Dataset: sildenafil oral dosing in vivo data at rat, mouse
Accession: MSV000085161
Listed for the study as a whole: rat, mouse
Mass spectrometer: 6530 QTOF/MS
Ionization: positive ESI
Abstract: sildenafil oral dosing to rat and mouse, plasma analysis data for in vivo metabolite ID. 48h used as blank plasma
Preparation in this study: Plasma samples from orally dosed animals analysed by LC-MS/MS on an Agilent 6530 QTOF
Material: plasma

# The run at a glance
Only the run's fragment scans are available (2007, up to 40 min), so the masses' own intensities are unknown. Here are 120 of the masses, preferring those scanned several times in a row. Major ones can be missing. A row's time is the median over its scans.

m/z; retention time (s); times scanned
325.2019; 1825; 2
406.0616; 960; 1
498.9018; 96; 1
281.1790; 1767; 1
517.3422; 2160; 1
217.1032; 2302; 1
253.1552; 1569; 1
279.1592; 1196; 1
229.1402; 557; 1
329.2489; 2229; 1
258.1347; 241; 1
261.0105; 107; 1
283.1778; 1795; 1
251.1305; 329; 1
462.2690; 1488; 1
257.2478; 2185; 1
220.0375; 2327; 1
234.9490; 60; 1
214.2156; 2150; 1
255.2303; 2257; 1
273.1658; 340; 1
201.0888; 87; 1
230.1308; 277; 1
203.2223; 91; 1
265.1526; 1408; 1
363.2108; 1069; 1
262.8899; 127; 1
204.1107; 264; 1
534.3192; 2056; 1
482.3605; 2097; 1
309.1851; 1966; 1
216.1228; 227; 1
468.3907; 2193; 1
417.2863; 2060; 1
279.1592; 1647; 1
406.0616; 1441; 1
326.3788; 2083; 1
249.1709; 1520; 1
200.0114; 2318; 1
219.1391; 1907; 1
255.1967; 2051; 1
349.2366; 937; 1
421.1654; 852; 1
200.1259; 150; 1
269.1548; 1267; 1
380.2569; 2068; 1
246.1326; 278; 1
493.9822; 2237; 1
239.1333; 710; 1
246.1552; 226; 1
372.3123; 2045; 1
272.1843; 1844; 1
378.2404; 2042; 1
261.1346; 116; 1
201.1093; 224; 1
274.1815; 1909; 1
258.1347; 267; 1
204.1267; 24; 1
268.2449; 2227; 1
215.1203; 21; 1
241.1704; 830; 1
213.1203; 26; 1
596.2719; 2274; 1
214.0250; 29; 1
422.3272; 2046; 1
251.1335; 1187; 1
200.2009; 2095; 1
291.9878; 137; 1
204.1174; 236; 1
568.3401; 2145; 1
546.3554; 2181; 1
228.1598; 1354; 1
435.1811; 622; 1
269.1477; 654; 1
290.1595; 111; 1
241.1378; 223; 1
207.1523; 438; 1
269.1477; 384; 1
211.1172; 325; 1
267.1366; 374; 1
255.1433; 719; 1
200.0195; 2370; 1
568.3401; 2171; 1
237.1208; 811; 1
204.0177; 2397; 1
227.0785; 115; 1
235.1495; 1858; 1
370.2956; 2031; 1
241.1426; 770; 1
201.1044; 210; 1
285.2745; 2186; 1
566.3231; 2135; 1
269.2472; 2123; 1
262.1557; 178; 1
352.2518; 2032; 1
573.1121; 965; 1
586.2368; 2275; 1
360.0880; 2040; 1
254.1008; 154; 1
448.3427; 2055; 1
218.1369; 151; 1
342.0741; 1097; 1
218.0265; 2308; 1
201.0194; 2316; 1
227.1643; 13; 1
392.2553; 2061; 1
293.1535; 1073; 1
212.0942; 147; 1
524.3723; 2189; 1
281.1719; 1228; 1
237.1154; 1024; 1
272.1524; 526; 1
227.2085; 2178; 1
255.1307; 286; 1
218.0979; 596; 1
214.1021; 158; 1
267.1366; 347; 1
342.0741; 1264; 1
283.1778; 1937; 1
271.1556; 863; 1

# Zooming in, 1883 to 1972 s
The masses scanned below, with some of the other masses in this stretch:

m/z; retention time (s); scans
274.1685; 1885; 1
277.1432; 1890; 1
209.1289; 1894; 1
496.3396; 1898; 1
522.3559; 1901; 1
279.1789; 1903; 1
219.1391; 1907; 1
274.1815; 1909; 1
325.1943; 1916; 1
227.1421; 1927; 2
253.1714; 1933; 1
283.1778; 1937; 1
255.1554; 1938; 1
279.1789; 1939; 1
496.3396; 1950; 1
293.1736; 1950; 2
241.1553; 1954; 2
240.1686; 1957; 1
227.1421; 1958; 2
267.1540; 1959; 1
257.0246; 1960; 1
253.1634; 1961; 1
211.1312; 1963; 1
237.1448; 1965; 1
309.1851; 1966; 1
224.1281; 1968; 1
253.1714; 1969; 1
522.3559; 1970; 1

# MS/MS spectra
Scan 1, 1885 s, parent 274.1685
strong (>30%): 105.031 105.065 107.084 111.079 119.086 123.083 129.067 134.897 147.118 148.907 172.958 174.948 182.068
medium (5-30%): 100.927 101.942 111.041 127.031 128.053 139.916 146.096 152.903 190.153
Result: No formula scored well. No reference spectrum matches.

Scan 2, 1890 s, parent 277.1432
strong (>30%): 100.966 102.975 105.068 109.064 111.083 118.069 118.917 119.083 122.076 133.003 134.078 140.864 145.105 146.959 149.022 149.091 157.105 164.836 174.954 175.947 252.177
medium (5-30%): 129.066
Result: By mass alone: 129.066 C5H9N2O2+. No formula scored well. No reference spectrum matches.

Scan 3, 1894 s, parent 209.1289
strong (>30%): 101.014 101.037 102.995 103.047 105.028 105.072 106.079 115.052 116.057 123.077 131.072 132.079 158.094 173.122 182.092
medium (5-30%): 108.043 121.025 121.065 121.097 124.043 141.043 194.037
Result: No formula scored well. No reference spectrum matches.

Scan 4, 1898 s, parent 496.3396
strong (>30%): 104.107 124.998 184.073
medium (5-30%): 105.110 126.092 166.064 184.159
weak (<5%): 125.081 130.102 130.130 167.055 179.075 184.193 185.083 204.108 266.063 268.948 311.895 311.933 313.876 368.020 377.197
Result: Level 3: LPC 16:0 | C24H50NO7P | [M+H]+.
Peaks: m/z 104.107 C5H14NO+ | m/z 126.092 C7H12NO+ | m/z 166.064 C5H13NO3P+ | m/z 184.073 C5H15NO4P+

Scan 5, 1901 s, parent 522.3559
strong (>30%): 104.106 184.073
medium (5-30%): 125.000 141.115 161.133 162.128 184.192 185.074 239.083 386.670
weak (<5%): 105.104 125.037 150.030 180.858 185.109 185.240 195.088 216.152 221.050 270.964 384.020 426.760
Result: lysophosphatidylcholine; LPC 18:1; C26H52NO7P; [M+H]+.
Peaks: m/z 104.106 C5H14NO+ | m/z 125.000 C2H6O4P+ | m/z 161.133 C12H17+ | m/z 162.128 C11H16N+ | m/z 184.073 C5H15NO4P+ | m/z 239.083 C12H16O3P+

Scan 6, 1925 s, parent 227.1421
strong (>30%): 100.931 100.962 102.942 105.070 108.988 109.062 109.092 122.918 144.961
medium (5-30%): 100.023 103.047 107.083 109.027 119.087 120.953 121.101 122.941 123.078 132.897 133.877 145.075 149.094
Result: By mass alone: 121.101 C9H13+, 105.070 C8H9+. No formula scored well. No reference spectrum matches.

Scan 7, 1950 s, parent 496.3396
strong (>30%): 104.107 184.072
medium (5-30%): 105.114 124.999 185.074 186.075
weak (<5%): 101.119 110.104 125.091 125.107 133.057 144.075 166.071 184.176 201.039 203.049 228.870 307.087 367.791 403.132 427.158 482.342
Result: LPC 16:0, C24H50NO7P, [M+H]+; lysophosphatidylcholine by its class-specific fragments.
Peaks: m/z 104.107 C5H14NO+

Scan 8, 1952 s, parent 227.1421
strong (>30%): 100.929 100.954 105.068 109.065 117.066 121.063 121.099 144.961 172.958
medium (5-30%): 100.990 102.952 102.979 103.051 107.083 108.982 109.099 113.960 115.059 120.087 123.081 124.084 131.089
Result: No formula scored well. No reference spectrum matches.

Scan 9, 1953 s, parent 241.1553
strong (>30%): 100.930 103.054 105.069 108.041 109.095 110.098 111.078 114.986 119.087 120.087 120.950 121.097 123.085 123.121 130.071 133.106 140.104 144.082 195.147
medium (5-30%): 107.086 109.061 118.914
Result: Best ion formula, uncertain: C12H21N2O3+. A better scan would help confirm this. Much of the strong signal is not assigned to this ion.

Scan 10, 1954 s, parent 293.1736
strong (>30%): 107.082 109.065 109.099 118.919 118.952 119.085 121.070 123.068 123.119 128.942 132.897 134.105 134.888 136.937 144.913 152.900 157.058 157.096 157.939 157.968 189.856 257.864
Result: By mass alone: 109.065 C7H9O+. No formula scored well. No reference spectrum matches.

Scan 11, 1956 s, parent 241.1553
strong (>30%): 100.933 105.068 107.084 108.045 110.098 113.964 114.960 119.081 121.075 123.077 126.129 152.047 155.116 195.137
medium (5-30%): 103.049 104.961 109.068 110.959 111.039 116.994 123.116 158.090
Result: Best ion formula, uncertain: C12H21N2O3+. A better scan would help confirm this. Much of the strong signal is not assigned to this ion.

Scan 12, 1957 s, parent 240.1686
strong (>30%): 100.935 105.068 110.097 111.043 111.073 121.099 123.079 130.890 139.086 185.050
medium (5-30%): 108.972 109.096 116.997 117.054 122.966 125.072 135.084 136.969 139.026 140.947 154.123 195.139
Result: No formula scored well. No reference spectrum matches.

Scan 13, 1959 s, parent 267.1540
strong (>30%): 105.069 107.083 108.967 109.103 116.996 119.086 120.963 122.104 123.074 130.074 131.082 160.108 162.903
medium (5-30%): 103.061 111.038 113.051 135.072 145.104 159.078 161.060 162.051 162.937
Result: By mass alone: 131.082 C5H11N2O2+, 119.086 C9H11+. No formula scored well. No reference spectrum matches.

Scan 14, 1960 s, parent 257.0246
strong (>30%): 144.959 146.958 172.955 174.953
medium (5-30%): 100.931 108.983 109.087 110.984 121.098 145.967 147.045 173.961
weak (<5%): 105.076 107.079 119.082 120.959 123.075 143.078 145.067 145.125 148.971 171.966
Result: Reads as inorganic or metal-containing ion.

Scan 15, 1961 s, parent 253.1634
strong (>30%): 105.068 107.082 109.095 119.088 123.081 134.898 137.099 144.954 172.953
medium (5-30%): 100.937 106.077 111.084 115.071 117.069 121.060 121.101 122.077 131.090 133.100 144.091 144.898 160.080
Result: By mass alone: 121.101 C9H13+. No formula scored well. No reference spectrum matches.

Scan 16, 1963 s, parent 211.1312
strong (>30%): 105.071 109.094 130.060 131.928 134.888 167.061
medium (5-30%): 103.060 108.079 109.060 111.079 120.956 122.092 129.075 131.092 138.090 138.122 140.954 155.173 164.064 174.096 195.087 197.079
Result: No formula scored well. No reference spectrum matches.

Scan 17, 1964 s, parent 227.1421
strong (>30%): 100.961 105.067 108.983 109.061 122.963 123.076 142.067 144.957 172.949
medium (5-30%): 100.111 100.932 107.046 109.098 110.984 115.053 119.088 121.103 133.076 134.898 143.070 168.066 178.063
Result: No formula scored well. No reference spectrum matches.

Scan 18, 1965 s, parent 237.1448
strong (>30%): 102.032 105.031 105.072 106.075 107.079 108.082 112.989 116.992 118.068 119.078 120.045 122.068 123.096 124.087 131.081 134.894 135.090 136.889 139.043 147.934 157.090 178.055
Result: By mass alone: 131.081 C5H11N2O2+, 124.087 C6H10N3+. No formula scored well. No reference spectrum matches.

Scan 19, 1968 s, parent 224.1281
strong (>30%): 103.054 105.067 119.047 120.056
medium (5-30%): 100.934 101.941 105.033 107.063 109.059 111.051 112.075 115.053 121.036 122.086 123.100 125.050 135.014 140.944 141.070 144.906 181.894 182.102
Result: The ion is C12H18NO3+. Much of the strong signal is not assigned to this ion.

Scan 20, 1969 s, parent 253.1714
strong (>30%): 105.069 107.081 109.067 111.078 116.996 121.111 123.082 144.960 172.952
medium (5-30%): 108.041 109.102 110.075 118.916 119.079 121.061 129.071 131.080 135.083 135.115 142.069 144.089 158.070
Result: By mass alone: 105.069 C8H9+. No formula scored well. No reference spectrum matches.

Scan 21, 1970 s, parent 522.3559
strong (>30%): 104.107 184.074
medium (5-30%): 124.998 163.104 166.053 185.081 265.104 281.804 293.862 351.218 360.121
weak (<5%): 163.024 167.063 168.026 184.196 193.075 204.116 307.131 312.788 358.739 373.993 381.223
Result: [M+H]+ of LPC 18:1, C26H52NO7P (rule-based lipid annotation).
Peaks: m/z 104.107 C5H14NO+ | m/z 184.074 C5H15NO4P+ | m/z 185.081 C9H13O4+

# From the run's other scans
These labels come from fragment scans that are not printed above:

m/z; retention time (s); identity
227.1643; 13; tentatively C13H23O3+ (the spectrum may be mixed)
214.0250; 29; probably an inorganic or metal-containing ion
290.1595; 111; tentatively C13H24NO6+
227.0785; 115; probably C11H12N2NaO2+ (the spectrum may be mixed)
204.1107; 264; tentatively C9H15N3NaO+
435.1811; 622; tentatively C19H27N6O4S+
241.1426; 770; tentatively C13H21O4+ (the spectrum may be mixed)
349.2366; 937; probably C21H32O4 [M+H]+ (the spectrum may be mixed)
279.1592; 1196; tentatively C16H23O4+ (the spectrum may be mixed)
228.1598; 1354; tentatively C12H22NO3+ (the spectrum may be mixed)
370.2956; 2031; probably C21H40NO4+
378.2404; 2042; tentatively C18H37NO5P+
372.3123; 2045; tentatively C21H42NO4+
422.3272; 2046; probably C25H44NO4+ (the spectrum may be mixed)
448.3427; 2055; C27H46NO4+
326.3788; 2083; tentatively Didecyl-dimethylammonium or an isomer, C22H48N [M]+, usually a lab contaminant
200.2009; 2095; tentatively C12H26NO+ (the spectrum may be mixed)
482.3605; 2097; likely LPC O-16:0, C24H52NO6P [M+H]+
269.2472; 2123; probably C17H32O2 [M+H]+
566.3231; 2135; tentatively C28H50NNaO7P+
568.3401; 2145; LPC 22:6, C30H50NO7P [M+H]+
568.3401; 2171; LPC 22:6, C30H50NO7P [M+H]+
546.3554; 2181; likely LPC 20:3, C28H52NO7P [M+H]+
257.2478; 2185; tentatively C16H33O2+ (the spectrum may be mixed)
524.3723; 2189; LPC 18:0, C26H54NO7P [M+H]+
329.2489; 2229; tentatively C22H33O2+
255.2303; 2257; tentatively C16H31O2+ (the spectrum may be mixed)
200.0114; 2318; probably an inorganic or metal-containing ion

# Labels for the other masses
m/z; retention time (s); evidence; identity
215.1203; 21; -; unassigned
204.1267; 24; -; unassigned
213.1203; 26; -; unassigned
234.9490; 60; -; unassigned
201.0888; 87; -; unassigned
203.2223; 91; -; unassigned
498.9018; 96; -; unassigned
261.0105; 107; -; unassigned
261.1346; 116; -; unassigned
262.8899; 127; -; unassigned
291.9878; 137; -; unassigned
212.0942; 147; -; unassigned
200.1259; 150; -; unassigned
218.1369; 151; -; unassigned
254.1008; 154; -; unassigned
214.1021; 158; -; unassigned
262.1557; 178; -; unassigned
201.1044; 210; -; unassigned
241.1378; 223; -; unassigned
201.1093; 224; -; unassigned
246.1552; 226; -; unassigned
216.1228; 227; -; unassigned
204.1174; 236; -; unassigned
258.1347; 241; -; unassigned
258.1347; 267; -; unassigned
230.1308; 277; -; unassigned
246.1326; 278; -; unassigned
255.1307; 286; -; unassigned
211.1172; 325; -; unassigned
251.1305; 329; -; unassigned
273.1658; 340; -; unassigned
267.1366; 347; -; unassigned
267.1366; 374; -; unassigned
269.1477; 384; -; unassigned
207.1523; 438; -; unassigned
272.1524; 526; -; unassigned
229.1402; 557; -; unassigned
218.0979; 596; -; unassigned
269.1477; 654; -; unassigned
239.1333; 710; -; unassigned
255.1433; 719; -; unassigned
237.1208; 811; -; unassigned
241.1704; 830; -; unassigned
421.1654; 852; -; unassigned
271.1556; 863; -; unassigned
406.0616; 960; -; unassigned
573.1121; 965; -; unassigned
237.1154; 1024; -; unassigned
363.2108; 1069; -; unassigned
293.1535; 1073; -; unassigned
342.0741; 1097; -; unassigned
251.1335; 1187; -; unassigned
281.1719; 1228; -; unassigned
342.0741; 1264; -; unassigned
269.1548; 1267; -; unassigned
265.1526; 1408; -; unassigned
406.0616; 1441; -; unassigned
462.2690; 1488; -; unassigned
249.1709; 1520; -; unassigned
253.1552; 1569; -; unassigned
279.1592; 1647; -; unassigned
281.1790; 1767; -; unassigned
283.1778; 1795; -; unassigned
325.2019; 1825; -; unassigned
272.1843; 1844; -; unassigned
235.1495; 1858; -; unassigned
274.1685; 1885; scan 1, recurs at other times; unassigned (perhaps background, or a peak's tail)
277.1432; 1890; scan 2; unassigned
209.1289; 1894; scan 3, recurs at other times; unassigned (perhaps background, or a peak's tail)
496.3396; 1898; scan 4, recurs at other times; LPC 16:0, C24H50NO7P [M+H]+ (perhaps background, or a peak's tail)
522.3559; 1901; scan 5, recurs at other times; LPC 18:1, C26H52NO7P [M+H]+ (perhaps background, or a peak's tail)
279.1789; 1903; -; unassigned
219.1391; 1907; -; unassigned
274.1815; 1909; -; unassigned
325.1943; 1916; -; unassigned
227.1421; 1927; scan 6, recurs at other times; unassigned (perhaps background, or a peak's tail)
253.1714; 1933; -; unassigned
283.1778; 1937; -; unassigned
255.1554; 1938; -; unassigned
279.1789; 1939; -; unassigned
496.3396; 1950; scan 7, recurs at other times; LPC 16:0, C24H50NO7P [M+H]+ (perhaps background, or a peak's tail)
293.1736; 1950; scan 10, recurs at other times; unassigned (perhaps background, or a peak's tail)
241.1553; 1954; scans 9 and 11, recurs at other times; tentatively C12H21N2O3+ (the spectrum may be mixed) (perhaps background, or a peak's tail)
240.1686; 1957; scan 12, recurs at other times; unassigned (perhaps background, or a peak's tail)
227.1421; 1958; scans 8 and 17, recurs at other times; unassigned (perhaps background, or a peak's tail)
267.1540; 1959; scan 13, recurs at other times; unassigned (perhaps background, or a peak's tail)
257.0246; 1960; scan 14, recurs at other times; probably an inorganic or metal-containing ion (perhaps background, or a peak's tail)
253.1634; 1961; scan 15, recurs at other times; unassigned (perhaps background, or a peak's tail)
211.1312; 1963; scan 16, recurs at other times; unassigned (perhaps background, or a peak's tail)
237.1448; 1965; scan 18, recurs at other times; unassigned (perhaps background, or a peak's tail)
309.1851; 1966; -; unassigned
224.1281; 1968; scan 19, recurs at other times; probably C12H18NO3+ (the spectrum may be mixed) (perhaps background, or a peak's tail)
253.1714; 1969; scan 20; unassigned
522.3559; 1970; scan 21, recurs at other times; LPC 18:1, C26H52NO7P [M+H]+ (perhaps background, or a peak's tail)
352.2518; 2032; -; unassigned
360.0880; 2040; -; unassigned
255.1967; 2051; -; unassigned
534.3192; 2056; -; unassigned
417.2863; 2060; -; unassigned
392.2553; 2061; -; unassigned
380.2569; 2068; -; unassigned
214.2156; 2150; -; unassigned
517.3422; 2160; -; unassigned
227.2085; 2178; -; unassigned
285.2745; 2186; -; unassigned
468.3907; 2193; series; likely a PEG-type polymer or detergent, in a series 44.026 Da apart in neutral mass
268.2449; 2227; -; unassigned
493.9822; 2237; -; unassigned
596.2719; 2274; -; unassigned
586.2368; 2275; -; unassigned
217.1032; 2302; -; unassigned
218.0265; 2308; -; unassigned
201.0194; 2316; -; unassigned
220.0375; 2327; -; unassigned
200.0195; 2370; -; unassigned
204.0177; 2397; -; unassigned